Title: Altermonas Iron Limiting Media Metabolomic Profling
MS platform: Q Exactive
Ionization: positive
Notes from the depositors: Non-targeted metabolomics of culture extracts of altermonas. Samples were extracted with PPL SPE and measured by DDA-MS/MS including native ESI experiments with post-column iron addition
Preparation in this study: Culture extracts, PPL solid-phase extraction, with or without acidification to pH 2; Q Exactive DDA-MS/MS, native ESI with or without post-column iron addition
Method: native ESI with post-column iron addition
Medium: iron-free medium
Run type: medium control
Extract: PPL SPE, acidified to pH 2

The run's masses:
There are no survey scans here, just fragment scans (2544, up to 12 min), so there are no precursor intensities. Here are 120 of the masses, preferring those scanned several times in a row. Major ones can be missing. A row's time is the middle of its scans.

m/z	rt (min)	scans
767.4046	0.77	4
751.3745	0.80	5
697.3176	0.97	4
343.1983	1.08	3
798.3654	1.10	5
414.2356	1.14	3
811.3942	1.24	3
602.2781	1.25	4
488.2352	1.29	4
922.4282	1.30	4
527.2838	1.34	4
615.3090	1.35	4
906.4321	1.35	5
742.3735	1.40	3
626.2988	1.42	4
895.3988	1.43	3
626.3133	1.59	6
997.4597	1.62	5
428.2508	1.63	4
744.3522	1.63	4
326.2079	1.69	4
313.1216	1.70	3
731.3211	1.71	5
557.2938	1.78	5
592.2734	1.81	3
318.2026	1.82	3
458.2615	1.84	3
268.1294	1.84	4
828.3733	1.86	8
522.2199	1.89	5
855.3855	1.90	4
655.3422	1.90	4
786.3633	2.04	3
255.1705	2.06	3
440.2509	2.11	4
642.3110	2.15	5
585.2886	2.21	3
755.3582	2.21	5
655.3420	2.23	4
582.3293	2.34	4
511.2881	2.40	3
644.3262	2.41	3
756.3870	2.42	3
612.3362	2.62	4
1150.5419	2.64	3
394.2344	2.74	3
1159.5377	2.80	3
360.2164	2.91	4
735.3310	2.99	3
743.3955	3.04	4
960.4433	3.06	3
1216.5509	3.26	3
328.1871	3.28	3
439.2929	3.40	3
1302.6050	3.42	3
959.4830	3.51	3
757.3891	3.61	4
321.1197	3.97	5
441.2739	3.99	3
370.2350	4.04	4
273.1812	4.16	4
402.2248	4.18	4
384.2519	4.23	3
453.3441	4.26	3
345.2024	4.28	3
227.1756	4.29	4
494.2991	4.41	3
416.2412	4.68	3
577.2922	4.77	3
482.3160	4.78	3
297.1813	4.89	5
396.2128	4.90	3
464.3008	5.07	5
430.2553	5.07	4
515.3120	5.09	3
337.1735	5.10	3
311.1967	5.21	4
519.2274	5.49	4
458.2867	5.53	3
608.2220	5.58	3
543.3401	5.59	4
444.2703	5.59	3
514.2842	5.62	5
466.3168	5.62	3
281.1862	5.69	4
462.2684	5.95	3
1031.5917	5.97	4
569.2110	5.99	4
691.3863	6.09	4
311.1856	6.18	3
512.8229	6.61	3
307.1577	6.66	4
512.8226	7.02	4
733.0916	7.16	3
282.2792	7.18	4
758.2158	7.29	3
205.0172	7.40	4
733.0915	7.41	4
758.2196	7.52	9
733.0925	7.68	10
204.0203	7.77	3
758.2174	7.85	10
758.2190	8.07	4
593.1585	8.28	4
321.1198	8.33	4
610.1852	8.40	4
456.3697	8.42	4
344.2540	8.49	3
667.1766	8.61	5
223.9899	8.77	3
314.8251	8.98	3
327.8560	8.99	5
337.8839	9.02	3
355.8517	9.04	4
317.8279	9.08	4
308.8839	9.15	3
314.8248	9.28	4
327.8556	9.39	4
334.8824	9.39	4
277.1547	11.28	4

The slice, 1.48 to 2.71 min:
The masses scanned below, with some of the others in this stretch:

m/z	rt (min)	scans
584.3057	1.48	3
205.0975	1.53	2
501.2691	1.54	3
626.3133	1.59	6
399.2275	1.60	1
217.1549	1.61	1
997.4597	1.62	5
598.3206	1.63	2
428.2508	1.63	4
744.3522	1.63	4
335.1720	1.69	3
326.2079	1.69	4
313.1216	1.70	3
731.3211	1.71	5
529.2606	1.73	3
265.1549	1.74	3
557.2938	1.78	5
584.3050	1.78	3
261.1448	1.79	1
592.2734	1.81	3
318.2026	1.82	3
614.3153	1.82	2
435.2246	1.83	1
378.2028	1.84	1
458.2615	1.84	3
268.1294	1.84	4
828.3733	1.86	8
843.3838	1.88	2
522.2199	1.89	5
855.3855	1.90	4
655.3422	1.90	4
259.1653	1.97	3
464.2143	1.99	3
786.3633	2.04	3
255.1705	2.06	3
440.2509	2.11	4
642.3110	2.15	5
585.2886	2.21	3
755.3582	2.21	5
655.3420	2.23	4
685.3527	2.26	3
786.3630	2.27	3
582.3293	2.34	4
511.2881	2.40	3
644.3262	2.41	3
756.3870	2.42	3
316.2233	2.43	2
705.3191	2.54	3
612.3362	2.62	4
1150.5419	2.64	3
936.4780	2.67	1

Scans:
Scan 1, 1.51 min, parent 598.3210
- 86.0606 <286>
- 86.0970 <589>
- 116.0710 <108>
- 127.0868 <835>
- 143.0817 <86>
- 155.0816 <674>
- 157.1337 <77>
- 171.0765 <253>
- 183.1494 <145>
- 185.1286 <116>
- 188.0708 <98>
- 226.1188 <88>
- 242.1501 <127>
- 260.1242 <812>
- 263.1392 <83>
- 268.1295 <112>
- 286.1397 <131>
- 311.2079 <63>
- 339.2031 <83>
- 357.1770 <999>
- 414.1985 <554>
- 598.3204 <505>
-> Ion C26H44N7O9+, likely [M+H]+ of C26H43N7O9; structure open. Estimated probability 0.84. Likely class: Polypeptides.
Peak formulas, by exact mass:
m/z 86.0606 C4H8NO+
m/z 86.0970 C5H12N+
m/z 116.0710 C5H10NO2+
m/z 127.0868 C6H11N2O+
m/z 143.0817 C6H11N2O2+
m/z 155.0816 C7H11N2O2+
m/z 157.1337 C8H17N2O+
m/z 171.0765 C7H11N2O3+
m/z 183.1494 C10H19N2O+
m/z 185.1286 C9H17N2O2+
m/z 188.0708 C11H10NO2+
m/z 226.1188 C10H16N3O3+
m/z 242.1501 C11H20N3O3+
m/z 260.1242 C10H18N3O5+
m/z 263.1392 C14H19N2O3+
m/z 286.1397 C12H20N3O5+
m/z 357.1770 C15H25N4O6+
m/z 414.1985 C17H28N5O7+ (loss of C9H16N2O2)
m/z 598.3204 precursor

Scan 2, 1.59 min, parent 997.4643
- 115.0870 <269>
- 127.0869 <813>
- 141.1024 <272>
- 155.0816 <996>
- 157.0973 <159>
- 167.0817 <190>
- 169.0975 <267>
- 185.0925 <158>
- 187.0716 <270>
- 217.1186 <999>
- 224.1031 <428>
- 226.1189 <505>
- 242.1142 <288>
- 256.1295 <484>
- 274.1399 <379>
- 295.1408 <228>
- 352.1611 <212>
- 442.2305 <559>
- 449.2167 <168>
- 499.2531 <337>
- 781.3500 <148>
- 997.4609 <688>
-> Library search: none. No confident formula. Fragments with one fitting formula: 169.0975 C8H13N2O2+, 167.0817 C8H11N2O2+, 157.0973 C7H13N2O2+, 155.0816 C7H11N2O2+, 141.1024 C7H13N2O+, 127.0869 C6H11N2O+, 115.0870 C5H11N2O+.

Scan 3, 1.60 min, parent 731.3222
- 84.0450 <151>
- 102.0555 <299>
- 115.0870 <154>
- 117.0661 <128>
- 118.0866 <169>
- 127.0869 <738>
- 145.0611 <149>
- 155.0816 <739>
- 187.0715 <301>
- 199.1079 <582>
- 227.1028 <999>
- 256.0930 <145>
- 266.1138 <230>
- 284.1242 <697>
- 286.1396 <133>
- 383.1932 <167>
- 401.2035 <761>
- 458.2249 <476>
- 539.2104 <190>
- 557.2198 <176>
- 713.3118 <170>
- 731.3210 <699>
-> Ion C29H47N8O14+, likely [M+H]+ of C29H46N8O14; structure open. Estimated probability 0.84.
Chance of each structure for C29H46N8O14 [M+H]+:
CC(C)C(NC(=O)CNC(=O)C(CCC(=O)O)NC(=O)C1CCCN1C(=O)CNC(=O)C(CCC(=O)O)NC(=O)C(CO)NC(=O)CN)C(=O)O (in silico) 17%
something else 83%
Peak formulas, by exact mass:
m/z 84.0450 C4H6NO+
m/z 102.0555 C4H8NO2+
m/z 115.0870 C5H11N2O+
m/z 117.0661 C4H9N2O2+
m/z 118.0866 C5H12NO2+
m/z 127.0869 C6H11N2O+
m/z 145.0611 C5H9N2O3+
m/z 155.0816 C7H11N2O2+
m/z 187.0715 C7H11N2O4+
m/z 199.1079 C9H15N2O3+
m/z 227.1028 C10H15N2O4+
m/z 256.0930 C10H14N3O5+
m/z 266.1138 C12H16N3O4+
m/z 284.1242 C12H18N3O5+
m/z 286.1396 C12H20N3O5+
m/z 557.2198 C22H33N6O11+ (loss of C7H14N2O3)
m/z 713.3118 C29H45N8O13+ (loss of H2O)
m/z 731.3210 precursor

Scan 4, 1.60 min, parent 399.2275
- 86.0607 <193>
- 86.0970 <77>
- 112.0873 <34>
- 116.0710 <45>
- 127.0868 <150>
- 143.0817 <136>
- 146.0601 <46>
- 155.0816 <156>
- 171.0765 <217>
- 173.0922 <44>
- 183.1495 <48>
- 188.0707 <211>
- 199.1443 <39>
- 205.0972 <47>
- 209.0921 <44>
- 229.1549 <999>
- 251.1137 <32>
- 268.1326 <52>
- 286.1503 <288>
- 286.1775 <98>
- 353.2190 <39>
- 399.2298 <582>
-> Ion C23H31N2O4+; neutral C23H30N2O4, RDBE 10; structure open.
Peak formulas, by exact mass:
m/z 86.0607 C4H8NO+
m/z 86.0970 C5H12N+
m/z 116.0710 C5H10NO2+
m/z 127.0868 C6H11N2O+
m/z 143.0817 C6H11N2O2+
m/z 146.0601 C9H8NO+
m/z 155.0816 C7H11N2O2+
m/z 171.0765 C7H11N2O3+
m/z 173.0922 C7H13N2O3+
m/z 183.1495 C10H19N2O+
m/z 188.0707 C11H10NO2+
m/z 205.0972 C11H13N2O2+ (loss of C12H18O2)
m/z 209.0921 C10H13N2O3+ (loss of C13H18O)
m/z 229.1549 C11H21N2O3+ (loss of C12H10O)
m/z 268.1326 C17H18NO2+ (loss of C6H13NO2)
m/z 399.2298 precursor

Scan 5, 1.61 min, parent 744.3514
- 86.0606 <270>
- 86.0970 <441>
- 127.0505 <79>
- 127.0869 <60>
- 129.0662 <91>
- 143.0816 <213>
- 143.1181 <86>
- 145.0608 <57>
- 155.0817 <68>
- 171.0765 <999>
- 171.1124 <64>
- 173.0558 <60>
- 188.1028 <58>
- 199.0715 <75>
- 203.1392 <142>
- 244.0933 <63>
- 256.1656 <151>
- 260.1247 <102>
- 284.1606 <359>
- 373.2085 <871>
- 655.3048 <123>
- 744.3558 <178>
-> Tentative composition C30H50N9O13+. Estimated probability 0.58.
Peak formulas, by exact mass:
m/z 86.0606 C4H8NO+
m/z 86.0970 C5H12N+
m/z 127.0505 C5H7N2O2+
m/z 127.0869 C6H11N2O+
m/z 129.0662 C5H9N2O2+
m/z 143.0816 C6H11N2O2+
m/z 143.1181 C7H15N2O+
m/z 145.0608 C5H9N2O3+
m/z 155.0817 C7H11N2O2+
m/z 171.0765 C7H11N2O3+
m/z 171.1124 C8H15N2O2+
m/z 173.0558 C6H9N2O4+
m/z 188.1028 C7H14N3O3+
m/z 199.0715 C8H11N2O4+
m/z 203.1392 C9H19N2O3+
m/z 256.1656 C12H22N3O3+
m/z 284.1606 C13H22N3O4+
m/z 655.3048 C27H43N8O11+ (loss of C3H7NO2)
m/z 744.3558 precursor

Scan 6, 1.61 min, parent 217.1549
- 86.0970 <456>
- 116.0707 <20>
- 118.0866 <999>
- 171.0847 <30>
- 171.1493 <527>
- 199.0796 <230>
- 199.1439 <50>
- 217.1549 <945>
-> Ion C10H21N2O3+, likely [M+H]+ of C10H20N2O3; structure open. Estimated probability 0.98. Likely class: Carboxylic acids and derivatives.
Peak formulas, by exact mass:
m/z 86.0970 C5H12N+ (loss of C5H9NO3)
m/z 118.0866 C5H12NO2+ (loss of C5H9NO)
m/z 171.1493 C9H19N2O+ (loss of CH2O2)
m/z 199.1439 C10H19N2O2+ (loss of H2O)
m/z 217.1549 precursor

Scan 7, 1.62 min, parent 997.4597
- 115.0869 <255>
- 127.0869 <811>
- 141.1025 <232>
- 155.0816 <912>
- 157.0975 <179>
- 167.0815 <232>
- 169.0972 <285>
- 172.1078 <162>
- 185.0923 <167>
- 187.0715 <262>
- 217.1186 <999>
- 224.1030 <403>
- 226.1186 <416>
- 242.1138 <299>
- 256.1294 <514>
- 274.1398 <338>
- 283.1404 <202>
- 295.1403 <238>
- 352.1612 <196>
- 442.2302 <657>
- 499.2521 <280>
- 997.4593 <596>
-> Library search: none. No confident formula. Fragments with one fitting formula: 172.1078 C7H14N3O2+, 157.0975 C7H13N2O2+, 155.0816 C7H11N2O2+, 141.1025 C7H13N2O+, 127.0869 C6H11N2O+, 115.0869 C5H11N2O+.

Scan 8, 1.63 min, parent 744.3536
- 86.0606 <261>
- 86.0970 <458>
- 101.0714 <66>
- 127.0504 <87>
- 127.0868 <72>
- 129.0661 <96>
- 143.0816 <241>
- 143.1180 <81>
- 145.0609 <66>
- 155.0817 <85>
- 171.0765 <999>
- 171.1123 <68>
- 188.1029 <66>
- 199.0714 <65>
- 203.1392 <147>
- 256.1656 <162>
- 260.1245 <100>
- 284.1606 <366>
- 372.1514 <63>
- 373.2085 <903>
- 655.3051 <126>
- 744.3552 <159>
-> Tentative composition C30H50N9O13+. Estimated probability 0.58.
Peak formulas, by exact mass:
m/z 86.0606 C4H8NO+
m/z 86.0970 C5H12N+
m/z 101.0714 C4H9N2O+
m/z 127.0504 C5H7N2O2+
m/z 127.0868 C6H11N2O+
m/z 129.0661 C5H9N2O2+
m/z 143.0816 C6H11N2O2+
m/z 143.1180 C7H15N2O+
m/z 145.0609 C5H9N2O3+
m/z 155.0817 C7H11N2O2+
m/z 171.0765 C7H11N2O3+
m/z 171.1123 C8H15N2O2+
m/z 188.1029 C7H14N3O3+
m/z 199.0714 C8H11N2O4+
m/z 203.1392 C9H19N2O3+
m/z 256.1656 C12H22N3O3+
m/z 260.1245 C10H18N3O5+
m/z 284.1606 C13H22N3O4+
m/z 655.3051 C27H43N8O11+ (loss of C3H7NO2)
m/z 744.3552 precursor

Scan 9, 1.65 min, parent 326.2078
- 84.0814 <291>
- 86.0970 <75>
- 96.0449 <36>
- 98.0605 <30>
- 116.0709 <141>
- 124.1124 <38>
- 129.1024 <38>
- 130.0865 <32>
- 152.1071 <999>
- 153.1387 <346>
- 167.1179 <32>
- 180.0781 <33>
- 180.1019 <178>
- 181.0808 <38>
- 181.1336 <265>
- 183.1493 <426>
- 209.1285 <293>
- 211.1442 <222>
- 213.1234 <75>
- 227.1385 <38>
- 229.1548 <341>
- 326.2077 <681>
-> Ion formula C16H28N3O4+; adduct and structure open. Estimated probability 0.96.
Chance of each structure for C16H27N3O4 [M+H]+:
Leu-Pro-Pro, CC(C)CC(N)C(=O)N1CCCC1C(=O)N1CCCC1C(=O)O 15%
Ile-Pro-Pro, CCC(C)C(N)C(=O)N1CCCC1C(=O)N1CCCC1C(=O)O 6%
Pro-Ile-Pro, CCC(C)C(NC(=O)C1CCCN1)C(=O)N1CCCC1C(=O)O 4%
something else 75%
Peak formulas, by exact mass:
m/z 84.0814 C5H10N+
m/z 86.0970 C5H12N+
m/z 116.0709 C5H10NO2+
m/z 152.1071 C9H14NO+ (loss of C7H14N2O3)
m/z 153.1387 C9H17N2+ (loss of C7H11NO4)
m/z 180.1019 C10H14NO2+ (loss of C6H14N2O2)
m/z 181.1336 C10H17N2O+ (loss of C6H11NO3)
m/z 183.1493 C10H19N2O+ (loss of C6H9NO3)
m/z 209.1285 C11H17N2O2+ (loss of C5H11NO2)
m/z 211.1442 C11H19N2O2+ (loss of C5H9NO2)
m/z 213.1234 C10H17N2O3+ (loss of C6H11NO)
m/z 229.1548 C11H21N2O3+ (loss of C5H7NO)
m/z 326.2077 precursor

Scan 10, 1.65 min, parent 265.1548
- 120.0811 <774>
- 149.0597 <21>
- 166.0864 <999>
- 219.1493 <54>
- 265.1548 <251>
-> Tentatively 2-(5-aminopentanoylamino)-3-phenylpropanoic acid, NCCCCC(=O)NC(Cc1ccccc1)C(=O)O or a related isomer (C14H20N2O3, [M+H]+). Estimated probability 0.51. Likely class: Carboxylic acids and derivatives.
Chance of each structure for C14H20N2O3 [M+H]+:
2-(5-aminopentanoylamino)-3-phenylpropanoic acid, NCCCCC(=O)NC(Cc1ccccc1)C(=O)O 17%
2-(4-aminopentanoylamino)-3-phenylpropanoic acid, CC(N)CCC(=O)NC(Cc1ccccc1)C(=O)O 11%
2-[(4-amino-2-methylbutanoyl)amino]-3-phenylpropanoic acid, CC(CCN)C(=O)NC(Cc1ccccc1)C(=O)O 4%
something else 68%
Peak formulas, by exact mass:
m/z 120.0811 C8H10N+ (loss of C6H11NO3)
m/z 166.0864 C9H12NO2+ (loss of C5H9NO)
m/z 219.1493 C13H19N2O+ (loss of CH2O2)
m/z 265.1548 precursor

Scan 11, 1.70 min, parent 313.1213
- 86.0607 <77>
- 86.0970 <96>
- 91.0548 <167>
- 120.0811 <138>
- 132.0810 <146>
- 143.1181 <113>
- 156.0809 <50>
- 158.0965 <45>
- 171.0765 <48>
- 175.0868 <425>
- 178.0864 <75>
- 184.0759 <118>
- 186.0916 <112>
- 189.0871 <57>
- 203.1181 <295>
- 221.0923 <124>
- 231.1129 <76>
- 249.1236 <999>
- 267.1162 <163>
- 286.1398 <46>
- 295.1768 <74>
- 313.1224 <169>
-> Ion C14H21N2O4S+, likely [M+H]+ of C14H20N2O4S; structure open. Estimated probability 0.97. Likely class: Carboxylic acids and derivatives.
Chance of each structure for C14H20N2O4S [M+H]+:
CS(=O)CCC(N)C(=O)NC(Cc1ccccc1)C(=O)O (in silico) 22%
something else 78%
Peak formulas, by exact mass:
m/z 86.0607 C4H8NO+
m/z 86.0970 C5H12N+
m/z 91.0548 C7H7+
m/z 120.0811 C8H10N+ (loss of C6H11NO4S)
m/z 132.0810 C9H10N+ (loss of C5H11NO4S)
m/z 143.1181 C7H15N2O+ (loss of C7H6O3S)
m/z 156.0809 C11H10N+
m/z 158.0965 C11H12N+ (loss of C3H9NO4S)
m/z 171.0765 C7H11N2O3+ (loss of C7H10OS)
m/z 175.0868 C10H11N2O+ (loss of C4H10O3S)
m/z 178.0864 C10H12NO2+ (loss of C4H9NO2S)
m/z 184.0759 C12H10NO+
m/z 186.0916 C12H12NO+
m/z 189.0871 C7H13N2O4+ (loss of C7H8S)
m/z 203.1181 C12H15N2O+ (loss of C2H6O3S)
m/z 221.0923 C11H13N2O3+ (loss of C3H8OS)
m/z 231.1129 C13H15N2O2+
m/z 249.1236 C13H17N2O3+ (loss of CH4OS)
m/z 267.1162 C13H19N2O2S+ (loss of CH2O2)
m/z 313.1224 precursor

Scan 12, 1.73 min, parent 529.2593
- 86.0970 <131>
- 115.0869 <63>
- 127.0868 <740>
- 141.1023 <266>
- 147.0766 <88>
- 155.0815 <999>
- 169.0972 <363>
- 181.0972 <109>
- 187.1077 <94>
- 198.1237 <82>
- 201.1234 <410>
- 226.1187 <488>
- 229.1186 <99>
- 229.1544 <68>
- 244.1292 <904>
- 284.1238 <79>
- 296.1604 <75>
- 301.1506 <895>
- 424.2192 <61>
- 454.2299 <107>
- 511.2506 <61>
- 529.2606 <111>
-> Ion C22H37N6O9+, likely [M+H]+ of C22H36N6O9; structure open. Estimated probability 0.96. Likely class: Polypeptides.
Peak formulas, by exact mass:
m/z 86.0970 C5H12N+
m/z 115.0869 C5H11N2O+
m/z 127.0868 C6H11N2O+
m/z 141.1023 C7H13N2O+
m/z 147.0766 C5H11N2O3+
m/z 155.0815 C7H11N2O2+
m/z 169.0972 C8H13N2O2+
m/z 181.0972 C9H13N2O2+
m/z 187.1077 C8H15N2O3+
m/z 198.1237 C9H16N3O2+
m/z 201.1234 C9H17N2O3+
m/z 226.1187 C10H16N3O3+
m/z 229.1186 C10H17N2O4+
m/z 229.1544 C11H21N2O3+
m/z 244.1292 C10H18N3O4+
m/z 284.1238 C12H18N3O5+
m/z 296.1604 C14H22N3O4+
m/z 424.2192 C19H30N5O6+ (loss of C3H7NO3)
m/z 454.2299 C20H32N5O7+ (loss of C2H5NO2)
m/z 511.2506 C22H35N6O8+ (loss of H2O)
m/z 529.2606 precursor

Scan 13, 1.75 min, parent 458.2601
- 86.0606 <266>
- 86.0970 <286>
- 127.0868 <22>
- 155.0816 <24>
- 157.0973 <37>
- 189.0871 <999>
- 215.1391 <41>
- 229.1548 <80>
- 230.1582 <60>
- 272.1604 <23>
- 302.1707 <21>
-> Ion formula C20H36N5O7+; adduct and structure open. Estimated probability 0.98. Likely class: Carboxylic acids and derivatives.
Peak formulas, by exact mass:
m/z 86.0606 C4H8NO+
m/z 86.0970 C5H12N+
m/z 189.0871 C7H13N2O4+
m/z 215.1391 C10H19N2O3+
m/z 229.1548 C11H21N2O3+

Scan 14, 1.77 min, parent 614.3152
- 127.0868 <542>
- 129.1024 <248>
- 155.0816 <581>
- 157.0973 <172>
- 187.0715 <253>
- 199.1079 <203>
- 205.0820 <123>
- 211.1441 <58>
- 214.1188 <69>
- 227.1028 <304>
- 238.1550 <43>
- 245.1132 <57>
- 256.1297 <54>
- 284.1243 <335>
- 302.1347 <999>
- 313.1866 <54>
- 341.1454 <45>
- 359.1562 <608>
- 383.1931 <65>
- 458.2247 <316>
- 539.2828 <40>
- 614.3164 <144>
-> Ion C26H44N7O10+, likely [M+H]+ of C26H43N7O10; structure open. Estimated probability 0.94. Likely class: Polypeptides.
Peak formulas, by exact mass:
m/z 127.0868 C6H11N2O+
m/z 129.1024 C6H13N2O+
m/z 155.0816 C7H11N2O2+
m/z 157.0973 C7H13N2O2+
m/z 187.0715 C7H11N2O4+
m/z 199.1079 C9H15N2O3+
m/z 205.0820 C7H13N2O5+
m/z 211.1441 C11H19N2O2+
m/z 214.1188 C9H16N3O3+
m/z 227.1028 C10H15N2O4+
m/z 238.1550 C12H20N3O2+
m/z 245.1132 C10H17N2O5+
m/z 284.1243 C12H18N3O5+
m/z 302.1347 C12H20N3O6+
m/z 359.1562 C14H23N4O7+
m/z 458.2247 C19H32N5O8+ (loss of C7H12N2O2)
m/z 539.2828 C24H39N6O8+ (loss of C2H5NO2)
m/z 614.3164 precursor

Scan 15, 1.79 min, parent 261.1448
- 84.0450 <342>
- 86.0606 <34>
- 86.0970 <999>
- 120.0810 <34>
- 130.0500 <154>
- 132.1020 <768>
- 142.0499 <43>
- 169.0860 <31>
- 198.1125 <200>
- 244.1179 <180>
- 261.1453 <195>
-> C11H20N2O5, seen as [M+H]+. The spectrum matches gamma-Glutamylleucine, CC(C)CC(NC(=O)CCC(N)C(=O)O)C(=O)O (MSI level 2). Isomers are not excluded. (Carboxylic acids and derivatives).
Peak formulas, by exact mass:
m/z 84.0450 C4H6NO+ (loss of C7H15NO4)
m/z 86.0606 C4H8NO+ (loss of C7H13NO4)
m/z 86.0970 C5H12N+ (loss of C6H9NO5)
m/z 130.0500 C5H8NO3+ (loss of C6H13NO2)
m/z 132.1020 C6H14NO2+ (loss of C5H7NO3)
m/z 142.0499 C6H8NO3+ (loss of C5H13NO2)
m/z 169.0860 C9H13O3+ (loss of C2H8N2O2)
m/z 198.1125 C10H16NO3+ (loss of CH5NO2)
m/z 244.1179 C11H18NO5+ (loss of NH3)
m/z 261.1453 precursor

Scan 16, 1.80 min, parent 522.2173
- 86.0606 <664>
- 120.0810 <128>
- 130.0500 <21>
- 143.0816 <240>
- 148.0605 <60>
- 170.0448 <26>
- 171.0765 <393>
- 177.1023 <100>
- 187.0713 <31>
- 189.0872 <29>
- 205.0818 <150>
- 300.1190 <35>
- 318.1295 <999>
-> Ion C23H32N5O9+, likely [M+H]+ of C23H31N5O9; structure open. Estimated probability 0.99. Likely class: Carboxylic acids and derivatives.
Chance of each structure for C23H31N5O9 [M+H]+:
NCC(=O)NC(Cc1ccccc1)C(=O)N1CC(O)CC1C(=O)NCC(=O)NC(CCC(=O)O)C(=O)O (in silico) 20%
something else 80%
Peak formulas, by exact mass:
m/z 86.0606 C4H8NO+
m/z 120.0810 C8H10N+
m/z 143.0816 C6H11N2O2+
m/z 148.0605 C5H10NO4+
m/z 171.0765 C7H11N2O3+
m/z 177.1023 C10H13N2O+
m/z 205.0818 C7H13N2O5+
m/z 318.1295 C12H20N3O7+

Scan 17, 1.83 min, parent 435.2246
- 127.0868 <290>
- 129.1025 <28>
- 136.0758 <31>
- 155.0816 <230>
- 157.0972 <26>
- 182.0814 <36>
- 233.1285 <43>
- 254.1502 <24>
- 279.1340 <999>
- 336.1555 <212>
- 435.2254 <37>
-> Ion C21H31N4O6+, likely [M+H]+ of C21H30N4O6; structure open. Estimated probability 1.00. Likely class: Polypeptides.
Chance of each structure for C21H30N4O6 [M+H]+:
CC(C)C(N)C(=O)NCC(=O)N1CCCC1C(=O)NC(Cc1ccc(O)cc1)C(=O)O (in silico) 22%
something else 78%
Peak formulas, by exact mass:
m/z 127.0868 C6H11N2O+
m/z 155.0816 C7H11N2O2+
m/z 233.1285 C13H17N2O2+
m/z 279.1340 C14H19N2O4+ (loss of C7H12N2O2)
m/z 336.1555 C16H22N3O5+ (loss of C5H9NO)
m/z 435.2254 precursor

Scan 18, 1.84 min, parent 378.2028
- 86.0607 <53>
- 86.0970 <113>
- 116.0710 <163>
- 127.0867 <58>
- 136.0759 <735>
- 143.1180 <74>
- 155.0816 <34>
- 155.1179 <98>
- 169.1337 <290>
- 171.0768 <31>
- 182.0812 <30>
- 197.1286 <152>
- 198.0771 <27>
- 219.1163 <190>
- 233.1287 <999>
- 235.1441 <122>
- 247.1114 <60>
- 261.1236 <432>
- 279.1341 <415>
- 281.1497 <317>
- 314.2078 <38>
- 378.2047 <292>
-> Ion C19H28N3O5+, likely [M+H]+ of C19H27N3O5; structure open. Estimated probability 0.95.
Chance of each structure for C19H27N3O5 [M+H]+:
Pro-Tyr-Val, CC(C)C(NC(=O)C(Cc1ccc(O)cc1)NC(=O)C1CCCN1)C(=O)O 48%
something else 52%
Peak formulas, by exact mass:
m/z 86.0607 C4H8NO+
m/z 86.0970 C5H12N+
m/z 116.0710 C5H10NO2+
m/z 127.0867 C6H11N2O+
m/z 136.0759 C8H10NO+
m/z 143.1180 C7H15N2O+
m/z 155.1179 C8H15N2O+
m/z 169.1337 C9H17N2O+
m/z 197.1286 C10H17N2O2+ (loss of C9H11NO3)
m/z 219.1163 C17H15+
m/z 233.1287 C13H17N2O2+ (loss of C6H11NO3)
m/z 235.1441 C13H19N2O2+ (loss of C6H9NO3)
m/z 247.1114 C18H15O+
m/z 261.1236 C14H17N2O3+ (loss of C5H11NO2)
m/z 279.1341 C14H19N2O4+ (loss of C5H9NO)
m/z 281.1497 C14H21N2O4+ (loss of C5H7NO)
m/z 378.2047 precursor

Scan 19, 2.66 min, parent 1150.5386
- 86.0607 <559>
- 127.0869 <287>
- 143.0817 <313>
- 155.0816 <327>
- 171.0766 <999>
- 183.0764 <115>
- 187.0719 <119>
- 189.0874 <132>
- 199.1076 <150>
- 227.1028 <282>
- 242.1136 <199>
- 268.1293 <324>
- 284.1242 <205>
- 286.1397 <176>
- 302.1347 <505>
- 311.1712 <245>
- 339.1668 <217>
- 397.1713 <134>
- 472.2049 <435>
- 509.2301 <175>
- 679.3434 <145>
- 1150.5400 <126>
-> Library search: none. No confident formula. Fragments with one fitting formula: 171.0766 C7H11N2O3+, 155.0816 C7H11N2O2+, 143.0817 C6H11N2O2+, 127.0869 C6H11N2O+, 86.0607 C4H8NO+.

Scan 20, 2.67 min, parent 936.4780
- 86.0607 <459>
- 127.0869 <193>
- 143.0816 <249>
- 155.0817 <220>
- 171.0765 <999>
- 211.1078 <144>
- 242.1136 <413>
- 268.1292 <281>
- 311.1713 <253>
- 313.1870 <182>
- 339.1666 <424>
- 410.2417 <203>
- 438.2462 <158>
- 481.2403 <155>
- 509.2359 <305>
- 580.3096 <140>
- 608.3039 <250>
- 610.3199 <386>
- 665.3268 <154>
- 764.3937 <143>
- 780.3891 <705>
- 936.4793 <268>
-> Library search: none. No confident formula. Fragments with one fitting formula: 171.0765 C7H11N2O3+, 155.0817 C7H11N2O2+, 143.0816 C6H11N2O2+, 127.0869 C6H11N2O+, 86.0607 C4H8NO+.

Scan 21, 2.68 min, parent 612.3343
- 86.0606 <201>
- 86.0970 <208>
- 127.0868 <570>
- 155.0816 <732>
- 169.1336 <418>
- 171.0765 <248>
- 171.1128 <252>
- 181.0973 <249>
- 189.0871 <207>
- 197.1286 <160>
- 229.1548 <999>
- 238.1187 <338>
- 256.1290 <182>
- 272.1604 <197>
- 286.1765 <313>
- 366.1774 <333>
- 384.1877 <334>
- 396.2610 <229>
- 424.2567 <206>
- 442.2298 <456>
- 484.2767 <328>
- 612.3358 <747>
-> Ion C27H46N7O9+, likely [M+H]+ of C27H45N7O9; structure open. Estimated probability 0.89. Likely class: Polypeptides. A better scan would help confirm this.
Peak formulas, by exact mass:
m/z 86.0606 C4H8NO+
m/z 86.0970 C5H12N+
m/z 127.0868 C6H11N2O+
m/z 155.0816 C7H11N2O2+
m/z 169.1336 C9H17N2O+
m/z 171.0765 C7H11N2O3+
m/z 171.1128 C8H15N2O2+
m/z 181.0973 C9H13N2O2+
m/z 189.0871 C7H13N2O4+
m/z 197.1286 C10H17N2O2+
m/z 229.1548 C11H21N2O3+
m/z 238.1187 C11H16N3O3+
m/z 256.1290 C11H18N3O4+
m/z 272.1604 C12H22N3O4+
m/z 384.1877 C16H26N5O6+
m/z 442.2298 C19H32N5O7+ (loss of C8H14N2O2)
m/z 484.2767 C22H38N5O7+ (loss of C5H8N2O2)
m/z 612.3358 precursor

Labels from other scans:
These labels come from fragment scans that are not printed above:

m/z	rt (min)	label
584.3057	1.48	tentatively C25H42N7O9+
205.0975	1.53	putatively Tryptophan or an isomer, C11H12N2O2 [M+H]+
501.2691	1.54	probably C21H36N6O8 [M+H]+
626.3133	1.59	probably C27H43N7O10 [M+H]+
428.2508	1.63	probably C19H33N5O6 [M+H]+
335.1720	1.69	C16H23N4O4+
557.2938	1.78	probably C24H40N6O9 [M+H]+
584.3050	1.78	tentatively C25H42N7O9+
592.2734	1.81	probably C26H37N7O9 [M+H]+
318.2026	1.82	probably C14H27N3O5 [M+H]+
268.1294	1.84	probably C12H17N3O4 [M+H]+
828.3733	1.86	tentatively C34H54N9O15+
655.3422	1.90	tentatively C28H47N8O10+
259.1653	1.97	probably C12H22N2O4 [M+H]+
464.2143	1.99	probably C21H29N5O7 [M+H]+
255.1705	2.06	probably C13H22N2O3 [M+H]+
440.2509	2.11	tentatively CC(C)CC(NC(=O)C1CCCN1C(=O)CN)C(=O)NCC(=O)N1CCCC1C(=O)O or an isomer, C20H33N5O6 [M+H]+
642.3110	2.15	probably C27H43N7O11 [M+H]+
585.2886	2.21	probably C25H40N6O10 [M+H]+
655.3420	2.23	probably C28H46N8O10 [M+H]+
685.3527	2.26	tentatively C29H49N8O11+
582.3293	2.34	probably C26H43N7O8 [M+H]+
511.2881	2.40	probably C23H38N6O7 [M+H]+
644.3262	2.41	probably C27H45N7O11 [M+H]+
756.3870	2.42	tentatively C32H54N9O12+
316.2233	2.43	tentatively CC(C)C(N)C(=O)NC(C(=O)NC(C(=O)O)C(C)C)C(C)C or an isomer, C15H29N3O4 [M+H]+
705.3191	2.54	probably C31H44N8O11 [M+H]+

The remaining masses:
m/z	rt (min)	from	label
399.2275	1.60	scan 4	C23H31N2O4+
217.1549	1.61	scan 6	probably C10H20N2O3 [M+H]+
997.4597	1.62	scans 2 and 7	unknown
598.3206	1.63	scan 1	probably C26H43N7O9 [M+H]+
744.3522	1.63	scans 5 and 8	tentatively C30H50N9O13+
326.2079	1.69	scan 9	C16H28N3O4+
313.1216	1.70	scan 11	probably C14H20N2O4S [M+H]+
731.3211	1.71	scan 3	probably C29H46N8O14 [M+H]+
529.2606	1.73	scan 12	probably C22H36N6O9 [M+H]+
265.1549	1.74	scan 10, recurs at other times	tentatively 2-(5-aminopentanoylamino)-3-phenylpropanoic acid or an isomer, C14H20N2O3 [M+H]+ (perhaps background, or a peak's tail)
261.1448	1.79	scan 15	putatively gamma-Glutamylleucine or an isomer, C11H20N2O5 [M+H]+
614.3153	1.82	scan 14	probably C26H43N7O10 [M+H]+
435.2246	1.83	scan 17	probably C21H30N4O6 [M+H]+
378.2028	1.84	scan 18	probably C19H27N3O5 [M+H]+
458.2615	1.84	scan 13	C20H36N5O7+
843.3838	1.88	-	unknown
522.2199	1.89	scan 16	probably C23H31N5O9 [M+H]+
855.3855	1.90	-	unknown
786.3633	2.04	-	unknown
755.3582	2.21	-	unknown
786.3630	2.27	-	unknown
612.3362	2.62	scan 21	probably C27H45N7O9 [M+H]+
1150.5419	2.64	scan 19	unknown
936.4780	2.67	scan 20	unknown